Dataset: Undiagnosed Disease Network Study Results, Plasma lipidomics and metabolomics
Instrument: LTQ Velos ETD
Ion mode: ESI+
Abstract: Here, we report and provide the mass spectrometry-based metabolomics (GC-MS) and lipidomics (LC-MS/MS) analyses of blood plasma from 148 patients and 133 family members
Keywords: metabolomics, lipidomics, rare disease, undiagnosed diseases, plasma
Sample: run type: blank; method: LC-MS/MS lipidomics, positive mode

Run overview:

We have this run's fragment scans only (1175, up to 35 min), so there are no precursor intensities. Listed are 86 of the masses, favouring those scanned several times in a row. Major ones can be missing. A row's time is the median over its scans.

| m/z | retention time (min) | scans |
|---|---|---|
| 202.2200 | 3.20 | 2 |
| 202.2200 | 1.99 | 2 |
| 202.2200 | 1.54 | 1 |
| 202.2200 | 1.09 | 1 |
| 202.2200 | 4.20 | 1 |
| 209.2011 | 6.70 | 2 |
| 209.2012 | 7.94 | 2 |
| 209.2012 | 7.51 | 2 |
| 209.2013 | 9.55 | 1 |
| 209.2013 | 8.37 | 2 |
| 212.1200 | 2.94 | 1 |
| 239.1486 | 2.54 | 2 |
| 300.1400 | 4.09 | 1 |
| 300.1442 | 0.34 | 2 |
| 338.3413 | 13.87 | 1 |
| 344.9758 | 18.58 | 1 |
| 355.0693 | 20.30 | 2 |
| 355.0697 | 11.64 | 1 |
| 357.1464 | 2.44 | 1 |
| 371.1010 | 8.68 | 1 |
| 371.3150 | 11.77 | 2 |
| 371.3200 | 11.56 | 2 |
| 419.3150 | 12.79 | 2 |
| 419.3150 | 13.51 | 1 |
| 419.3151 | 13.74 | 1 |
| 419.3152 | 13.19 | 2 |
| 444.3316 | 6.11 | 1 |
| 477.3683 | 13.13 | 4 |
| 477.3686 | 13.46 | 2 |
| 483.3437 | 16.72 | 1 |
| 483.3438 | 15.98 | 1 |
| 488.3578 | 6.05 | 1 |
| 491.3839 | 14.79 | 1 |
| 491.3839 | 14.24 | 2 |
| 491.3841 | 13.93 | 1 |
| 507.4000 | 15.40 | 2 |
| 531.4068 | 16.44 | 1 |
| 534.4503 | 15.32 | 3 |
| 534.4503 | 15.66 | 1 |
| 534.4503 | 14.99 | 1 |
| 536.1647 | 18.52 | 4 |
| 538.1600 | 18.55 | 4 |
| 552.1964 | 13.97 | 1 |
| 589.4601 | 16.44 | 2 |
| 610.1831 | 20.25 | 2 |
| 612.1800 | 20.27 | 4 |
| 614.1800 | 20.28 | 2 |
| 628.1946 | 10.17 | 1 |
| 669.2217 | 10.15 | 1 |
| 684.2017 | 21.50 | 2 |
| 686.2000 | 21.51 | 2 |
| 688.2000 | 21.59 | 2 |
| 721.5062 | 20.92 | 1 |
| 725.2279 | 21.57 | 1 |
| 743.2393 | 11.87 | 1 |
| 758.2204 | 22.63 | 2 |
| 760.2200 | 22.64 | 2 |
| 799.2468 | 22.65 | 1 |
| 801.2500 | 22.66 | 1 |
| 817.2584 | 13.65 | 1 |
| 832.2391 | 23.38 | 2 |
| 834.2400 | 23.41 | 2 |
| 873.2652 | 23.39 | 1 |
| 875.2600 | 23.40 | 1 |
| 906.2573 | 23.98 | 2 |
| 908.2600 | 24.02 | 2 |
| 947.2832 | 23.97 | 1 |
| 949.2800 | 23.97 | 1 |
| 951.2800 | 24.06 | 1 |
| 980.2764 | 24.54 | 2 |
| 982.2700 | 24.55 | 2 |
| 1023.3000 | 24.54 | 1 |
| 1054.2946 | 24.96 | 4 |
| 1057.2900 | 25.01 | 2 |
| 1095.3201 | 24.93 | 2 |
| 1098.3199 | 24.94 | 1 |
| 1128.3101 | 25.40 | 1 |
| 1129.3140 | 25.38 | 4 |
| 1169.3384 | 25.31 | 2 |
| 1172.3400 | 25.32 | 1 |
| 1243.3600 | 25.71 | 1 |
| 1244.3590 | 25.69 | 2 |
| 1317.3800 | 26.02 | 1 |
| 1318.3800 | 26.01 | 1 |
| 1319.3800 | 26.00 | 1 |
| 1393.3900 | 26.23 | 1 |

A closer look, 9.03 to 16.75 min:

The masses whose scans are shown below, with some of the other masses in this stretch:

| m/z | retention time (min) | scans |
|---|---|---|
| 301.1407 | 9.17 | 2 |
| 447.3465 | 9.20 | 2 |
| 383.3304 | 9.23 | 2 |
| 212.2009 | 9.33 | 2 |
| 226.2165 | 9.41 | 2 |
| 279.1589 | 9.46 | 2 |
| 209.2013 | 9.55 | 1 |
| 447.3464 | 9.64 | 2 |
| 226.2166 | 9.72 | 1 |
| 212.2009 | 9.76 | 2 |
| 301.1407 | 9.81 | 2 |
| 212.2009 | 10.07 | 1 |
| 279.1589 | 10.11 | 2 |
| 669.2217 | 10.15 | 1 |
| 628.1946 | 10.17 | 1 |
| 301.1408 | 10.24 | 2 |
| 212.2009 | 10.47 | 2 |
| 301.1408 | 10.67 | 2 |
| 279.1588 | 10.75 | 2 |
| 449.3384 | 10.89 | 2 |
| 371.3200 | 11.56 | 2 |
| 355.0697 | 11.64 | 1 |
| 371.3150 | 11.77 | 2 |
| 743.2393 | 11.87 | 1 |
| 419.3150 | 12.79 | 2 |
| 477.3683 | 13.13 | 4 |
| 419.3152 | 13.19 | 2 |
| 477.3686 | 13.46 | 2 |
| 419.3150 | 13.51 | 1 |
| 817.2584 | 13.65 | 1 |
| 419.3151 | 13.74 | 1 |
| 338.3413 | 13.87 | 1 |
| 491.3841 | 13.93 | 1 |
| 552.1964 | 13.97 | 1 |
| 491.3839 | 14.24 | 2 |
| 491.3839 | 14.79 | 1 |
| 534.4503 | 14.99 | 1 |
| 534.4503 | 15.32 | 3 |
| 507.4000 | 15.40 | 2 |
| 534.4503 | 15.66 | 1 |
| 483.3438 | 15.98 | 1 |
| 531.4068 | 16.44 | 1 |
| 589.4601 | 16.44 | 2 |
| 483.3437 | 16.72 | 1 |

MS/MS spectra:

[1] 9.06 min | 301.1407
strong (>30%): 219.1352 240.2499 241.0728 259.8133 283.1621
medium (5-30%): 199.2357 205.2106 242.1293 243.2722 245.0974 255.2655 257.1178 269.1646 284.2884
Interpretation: Ion formula probably C16H22NaO4+. This scan alone may not settle the call. Much of the strong signal is not assigned to this ion.

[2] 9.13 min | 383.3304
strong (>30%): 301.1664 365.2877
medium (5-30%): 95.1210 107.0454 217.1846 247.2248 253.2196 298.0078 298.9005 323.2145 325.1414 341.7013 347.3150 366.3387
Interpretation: Ion formula probably C27H43O+. This scan alone may not settle the call. Much of the strong signal is not assigned to this ion.

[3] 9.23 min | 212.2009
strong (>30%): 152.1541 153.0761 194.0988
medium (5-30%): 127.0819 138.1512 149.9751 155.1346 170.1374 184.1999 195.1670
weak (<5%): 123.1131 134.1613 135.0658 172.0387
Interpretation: Ion formula probably C13H26NO+. This scan alone may not settle the call. Much of the strong signal is not assigned to this ion.

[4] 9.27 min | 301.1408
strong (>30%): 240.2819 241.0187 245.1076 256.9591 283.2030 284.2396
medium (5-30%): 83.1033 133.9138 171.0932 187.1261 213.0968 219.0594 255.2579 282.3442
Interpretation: Ion formula probably C16H22NaO4+. This scan alone may not settle the call. Much of the strong signal is not assigned to this ion.

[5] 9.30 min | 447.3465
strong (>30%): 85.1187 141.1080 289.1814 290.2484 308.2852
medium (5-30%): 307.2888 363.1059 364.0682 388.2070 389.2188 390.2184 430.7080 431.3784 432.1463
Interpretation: Ion formula probably C28H47O4+. Much of the strong signal is not assigned to this ion.

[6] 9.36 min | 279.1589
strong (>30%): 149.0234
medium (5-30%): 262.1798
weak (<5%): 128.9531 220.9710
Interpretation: C16H23O4+; most likely C16H22O4 as [M+H]+. No structure assigned. Estimated probability 0.98. Class: Benzene and substituted derivatives.

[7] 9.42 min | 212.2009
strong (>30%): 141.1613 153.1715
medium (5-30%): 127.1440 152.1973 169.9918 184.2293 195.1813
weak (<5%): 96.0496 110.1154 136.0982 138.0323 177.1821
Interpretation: Ion formula probably C13H26NO+. This scan alone may not settle the call. Much of the strong signal is not assigned to this ion.

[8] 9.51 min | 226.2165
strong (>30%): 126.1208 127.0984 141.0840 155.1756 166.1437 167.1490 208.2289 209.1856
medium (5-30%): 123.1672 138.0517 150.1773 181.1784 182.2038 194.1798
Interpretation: Ion formula probably C14H28NO+. Much of the strong signal is not assigned to this ion.

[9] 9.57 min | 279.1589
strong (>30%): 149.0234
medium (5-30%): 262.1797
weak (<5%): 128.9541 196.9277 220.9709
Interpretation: C16H23O4+; most likely C16H22O4 as [M+H]+. No structure assigned. Estimated probability 0.73. Class: Benzene and substituted derivatives. This scan alone may not settle the call.
Possible structures for C16H22O4 [M+H]+ (probability): Diisobutyl phthalate, CC(C)COC(=O)c1ccccc1C(=O)OCC(C)C: 0.27; Dibutyl phthalate, CCCCOC(=O)c1ccccc1C(=O)OCCCC: 0.05; Octyl hydrogen phthalate, CCCCCCCCOC(=O)c1ccccc1C(=O)O: 0.05; other: 0.63

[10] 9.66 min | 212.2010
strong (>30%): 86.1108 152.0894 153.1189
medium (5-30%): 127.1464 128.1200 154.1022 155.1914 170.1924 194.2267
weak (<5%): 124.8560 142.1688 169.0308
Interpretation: Ion formula probably C13H26NO+. Much of the strong signal is not assigned to this ion.

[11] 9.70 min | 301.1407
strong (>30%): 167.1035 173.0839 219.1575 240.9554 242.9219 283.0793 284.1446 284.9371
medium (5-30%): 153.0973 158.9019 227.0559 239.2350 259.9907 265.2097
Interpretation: Ion formula probably C16H22NaO4+. This scan alone may not settle the call. Much of the strong signal is not assigned to this ion.

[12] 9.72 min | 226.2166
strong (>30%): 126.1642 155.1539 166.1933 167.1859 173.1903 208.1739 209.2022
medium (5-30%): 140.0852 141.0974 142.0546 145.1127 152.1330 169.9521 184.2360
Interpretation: Formula: undetermined. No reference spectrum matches.

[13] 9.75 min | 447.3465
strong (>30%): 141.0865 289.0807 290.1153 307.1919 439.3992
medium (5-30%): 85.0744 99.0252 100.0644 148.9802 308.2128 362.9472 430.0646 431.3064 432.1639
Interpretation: Ion formula probably C28H47O4+. Much of the strong signal is not assigned to this ion.

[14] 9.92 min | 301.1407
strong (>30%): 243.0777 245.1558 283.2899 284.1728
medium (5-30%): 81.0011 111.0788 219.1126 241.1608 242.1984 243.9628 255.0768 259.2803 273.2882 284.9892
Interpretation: Ion formula probably C16H22NaO4+. This scan alone may not settle the call. Much of the strong signal is not assigned to this ion.

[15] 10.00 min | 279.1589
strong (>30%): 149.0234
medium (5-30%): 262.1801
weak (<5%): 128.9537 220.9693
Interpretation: C16H23O4+; most likely C16H22O4 as [M+H]+. No structure assigned. Estimated probability 0.89. Class: Benzene and substituted derivatives. This scan alone may not settle the call.
Possible structures for C16H22O4 [M+H]+ (probability): Diisobutyl phthalate, CC(C)COC(=O)c1ccccc1C(=O)OCC(C)C: 0.23; Dibutyl phthalate, CCCCOC(=O)c1ccccc1C(=O)OCCCC: 0.06; Octyl hydrogen phthalate, CCCCCCCCOC(=O)c1ccccc1C(=O)O: 0.05; other: 0.66

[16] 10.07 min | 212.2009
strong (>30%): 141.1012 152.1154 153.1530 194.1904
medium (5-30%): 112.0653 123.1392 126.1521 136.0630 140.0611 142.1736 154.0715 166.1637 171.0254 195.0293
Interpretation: Neutral losses: H2O to 194.1904. Ion formula probably C13H26NO+. This scan alone may not settle the call. Much of the strong signal is not assigned to this ion.

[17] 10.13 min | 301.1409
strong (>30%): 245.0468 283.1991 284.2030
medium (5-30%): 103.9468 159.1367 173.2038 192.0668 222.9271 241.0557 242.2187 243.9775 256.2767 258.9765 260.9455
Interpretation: Composition C16H22NaO4+; not identified further. Another ion of the same compound would help confirm this. Much of the strong signal is not assigned to this ion.

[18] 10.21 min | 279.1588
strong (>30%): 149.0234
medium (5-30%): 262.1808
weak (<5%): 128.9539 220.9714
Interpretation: C16H23O4+; most likely C16H22O4 as [M+H]+. No structure assigned. Estimated probability 0.98. Class: Benzene and substituted derivatives.

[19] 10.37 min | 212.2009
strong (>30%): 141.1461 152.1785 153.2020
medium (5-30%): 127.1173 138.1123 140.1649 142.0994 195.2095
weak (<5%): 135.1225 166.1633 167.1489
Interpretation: Ion formula probably C13H26NO+. This scan alone may not settle the call. Much of the strong signal is not assigned to this ion.

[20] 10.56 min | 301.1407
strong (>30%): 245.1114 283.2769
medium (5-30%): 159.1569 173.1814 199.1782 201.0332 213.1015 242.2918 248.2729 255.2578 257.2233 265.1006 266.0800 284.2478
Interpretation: Composition C16H22NaO4+; not identified further. Another ion of the same compound would help confirm this. Much of the strong signal is not assigned to this ion.

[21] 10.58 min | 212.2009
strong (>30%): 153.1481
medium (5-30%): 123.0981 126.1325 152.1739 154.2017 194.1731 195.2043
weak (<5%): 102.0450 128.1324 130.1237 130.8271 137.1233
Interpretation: Ion formula probably C13H26NO+. This scan alone may not settle the call. Much of the strong signal is not assigned to this ion.

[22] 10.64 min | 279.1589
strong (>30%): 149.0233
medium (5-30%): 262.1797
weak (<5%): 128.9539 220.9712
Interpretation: C16H23O4+; most likely C16H22O4 as [M+H]+. No structure assigned. Estimated probability 0.98. Class: Benzene and substituted derivatives.

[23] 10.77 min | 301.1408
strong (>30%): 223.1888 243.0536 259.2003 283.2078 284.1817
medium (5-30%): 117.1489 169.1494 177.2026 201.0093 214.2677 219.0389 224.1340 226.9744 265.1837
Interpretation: Ion formula probably C16H22NaO4+. This scan alone may not settle the call. Much of the strong signal is not assigned to this ion.

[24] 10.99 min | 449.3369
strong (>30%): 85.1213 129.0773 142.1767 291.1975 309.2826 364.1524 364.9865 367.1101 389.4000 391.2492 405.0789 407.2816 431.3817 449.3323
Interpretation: Ion formula probably C26H45N2O4+. This scan alone may not settle the call. Much of the strong signal is not assigned to this ion.

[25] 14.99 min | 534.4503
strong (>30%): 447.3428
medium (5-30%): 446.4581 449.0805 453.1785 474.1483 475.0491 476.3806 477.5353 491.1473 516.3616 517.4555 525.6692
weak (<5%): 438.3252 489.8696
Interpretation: Ion formula probably C33H60NO4+. This scan alone may not settle the call.

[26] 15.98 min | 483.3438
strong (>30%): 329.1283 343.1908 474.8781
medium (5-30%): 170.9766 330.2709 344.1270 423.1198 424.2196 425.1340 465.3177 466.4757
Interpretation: Ion formula probably C29H48NaO4+. Another ion of the same compound would help confirm this.

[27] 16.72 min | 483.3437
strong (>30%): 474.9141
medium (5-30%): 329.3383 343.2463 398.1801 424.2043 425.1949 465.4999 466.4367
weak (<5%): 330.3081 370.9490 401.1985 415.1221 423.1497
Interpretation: Ion formula probably C29H48NaO4+.

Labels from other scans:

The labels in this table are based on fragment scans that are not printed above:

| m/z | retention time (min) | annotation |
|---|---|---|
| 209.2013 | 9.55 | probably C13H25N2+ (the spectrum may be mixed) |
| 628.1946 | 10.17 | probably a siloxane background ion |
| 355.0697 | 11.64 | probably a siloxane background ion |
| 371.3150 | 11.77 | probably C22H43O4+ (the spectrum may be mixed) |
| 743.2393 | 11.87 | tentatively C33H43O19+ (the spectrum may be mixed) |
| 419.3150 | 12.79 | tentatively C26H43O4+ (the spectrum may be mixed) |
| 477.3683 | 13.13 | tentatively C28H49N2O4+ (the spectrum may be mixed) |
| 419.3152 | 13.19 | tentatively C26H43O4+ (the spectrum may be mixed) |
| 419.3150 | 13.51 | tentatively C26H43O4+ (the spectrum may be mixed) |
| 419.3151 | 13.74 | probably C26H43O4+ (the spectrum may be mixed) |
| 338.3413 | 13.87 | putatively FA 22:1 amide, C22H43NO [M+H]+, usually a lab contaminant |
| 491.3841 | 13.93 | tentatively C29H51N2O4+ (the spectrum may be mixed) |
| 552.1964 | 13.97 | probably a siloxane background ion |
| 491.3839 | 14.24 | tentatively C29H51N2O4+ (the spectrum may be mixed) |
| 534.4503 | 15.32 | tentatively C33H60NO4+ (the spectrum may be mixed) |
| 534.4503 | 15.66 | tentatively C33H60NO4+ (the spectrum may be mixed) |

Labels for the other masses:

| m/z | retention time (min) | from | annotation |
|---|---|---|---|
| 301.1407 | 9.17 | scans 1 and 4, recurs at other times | tentatively C16H22NaO4+ (the spectrum may be mixed) (perhaps background, or a peak's tail) |
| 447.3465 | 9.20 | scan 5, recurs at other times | tentatively C28H47O4+ (the spectrum may be mixed) (perhaps background, or a peak's tail) |
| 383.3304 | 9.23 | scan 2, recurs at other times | tentatively C27H43O+ (the spectrum may be mixed) (perhaps background, or a peak's tail) |
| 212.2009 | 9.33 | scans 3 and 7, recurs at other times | tentatively C13H26NO+ (the spectrum may be mixed) (perhaps background, or a peak's tail) |
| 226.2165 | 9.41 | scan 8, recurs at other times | tentatively C14H28NO+ (the spectrum may be mixed) (perhaps background, or a peak's tail) |
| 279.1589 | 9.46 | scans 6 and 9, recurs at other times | probably C16H22O4 [M+H]+ (perhaps background, or a peak's tail) |
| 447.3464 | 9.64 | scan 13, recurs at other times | tentatively C28H47O4+ (the spectrum may be mixed) (perhaps background, or a peak's tail) |
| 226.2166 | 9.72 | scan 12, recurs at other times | not assigned (perhaps background, or a peak's tail) |
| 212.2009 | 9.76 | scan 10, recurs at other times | tentatively C13H26NO+ (the spectrum may be mixed) (perhaps background, or a peak's tail) |
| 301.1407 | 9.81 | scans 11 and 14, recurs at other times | tentatively C16H22NaO4+ (the spectrum may be mixed) (perhaps background, or a peak's tail) |
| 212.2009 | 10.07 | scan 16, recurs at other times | tentatively C13H26NO+ (the spectrum may be mixed) (perhaps background, or a peak's tail) |
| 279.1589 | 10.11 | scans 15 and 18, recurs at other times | probably C16H22O4 [M+H]+ (perhaps background, or a peak's tail) |
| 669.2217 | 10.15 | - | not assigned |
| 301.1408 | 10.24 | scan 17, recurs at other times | probably C16H22NaO4+ (the spectrum may be mixed) (perhaps background, or a peak's tail) |
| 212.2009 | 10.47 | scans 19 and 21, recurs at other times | tentatively C13H26NO+ (the spectrum may be mixed) (perhaps background, or a peak's tail) |
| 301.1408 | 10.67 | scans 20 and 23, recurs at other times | probably C16H22NaO4+ (the spectrum may be mixed) (perhaps background, or a peak's tail) |
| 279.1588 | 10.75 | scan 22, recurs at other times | probably C16H22O4 [M+H]+ (perhaps background, or a peak's tail) |
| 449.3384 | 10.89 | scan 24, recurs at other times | tentatively C26H45N2O4+ (the spectrum may be mixed) (perhaps background, or a peak's tail) |
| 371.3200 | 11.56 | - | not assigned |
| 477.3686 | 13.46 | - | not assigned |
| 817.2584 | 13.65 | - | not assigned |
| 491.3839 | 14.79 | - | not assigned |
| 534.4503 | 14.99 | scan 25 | tentatively C33H60NO4+ |
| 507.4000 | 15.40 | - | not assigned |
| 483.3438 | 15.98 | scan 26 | tentatively C29H48NaO4+ |
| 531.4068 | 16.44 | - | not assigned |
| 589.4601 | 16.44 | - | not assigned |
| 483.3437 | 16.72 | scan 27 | tentatively C29H48NaO4+ |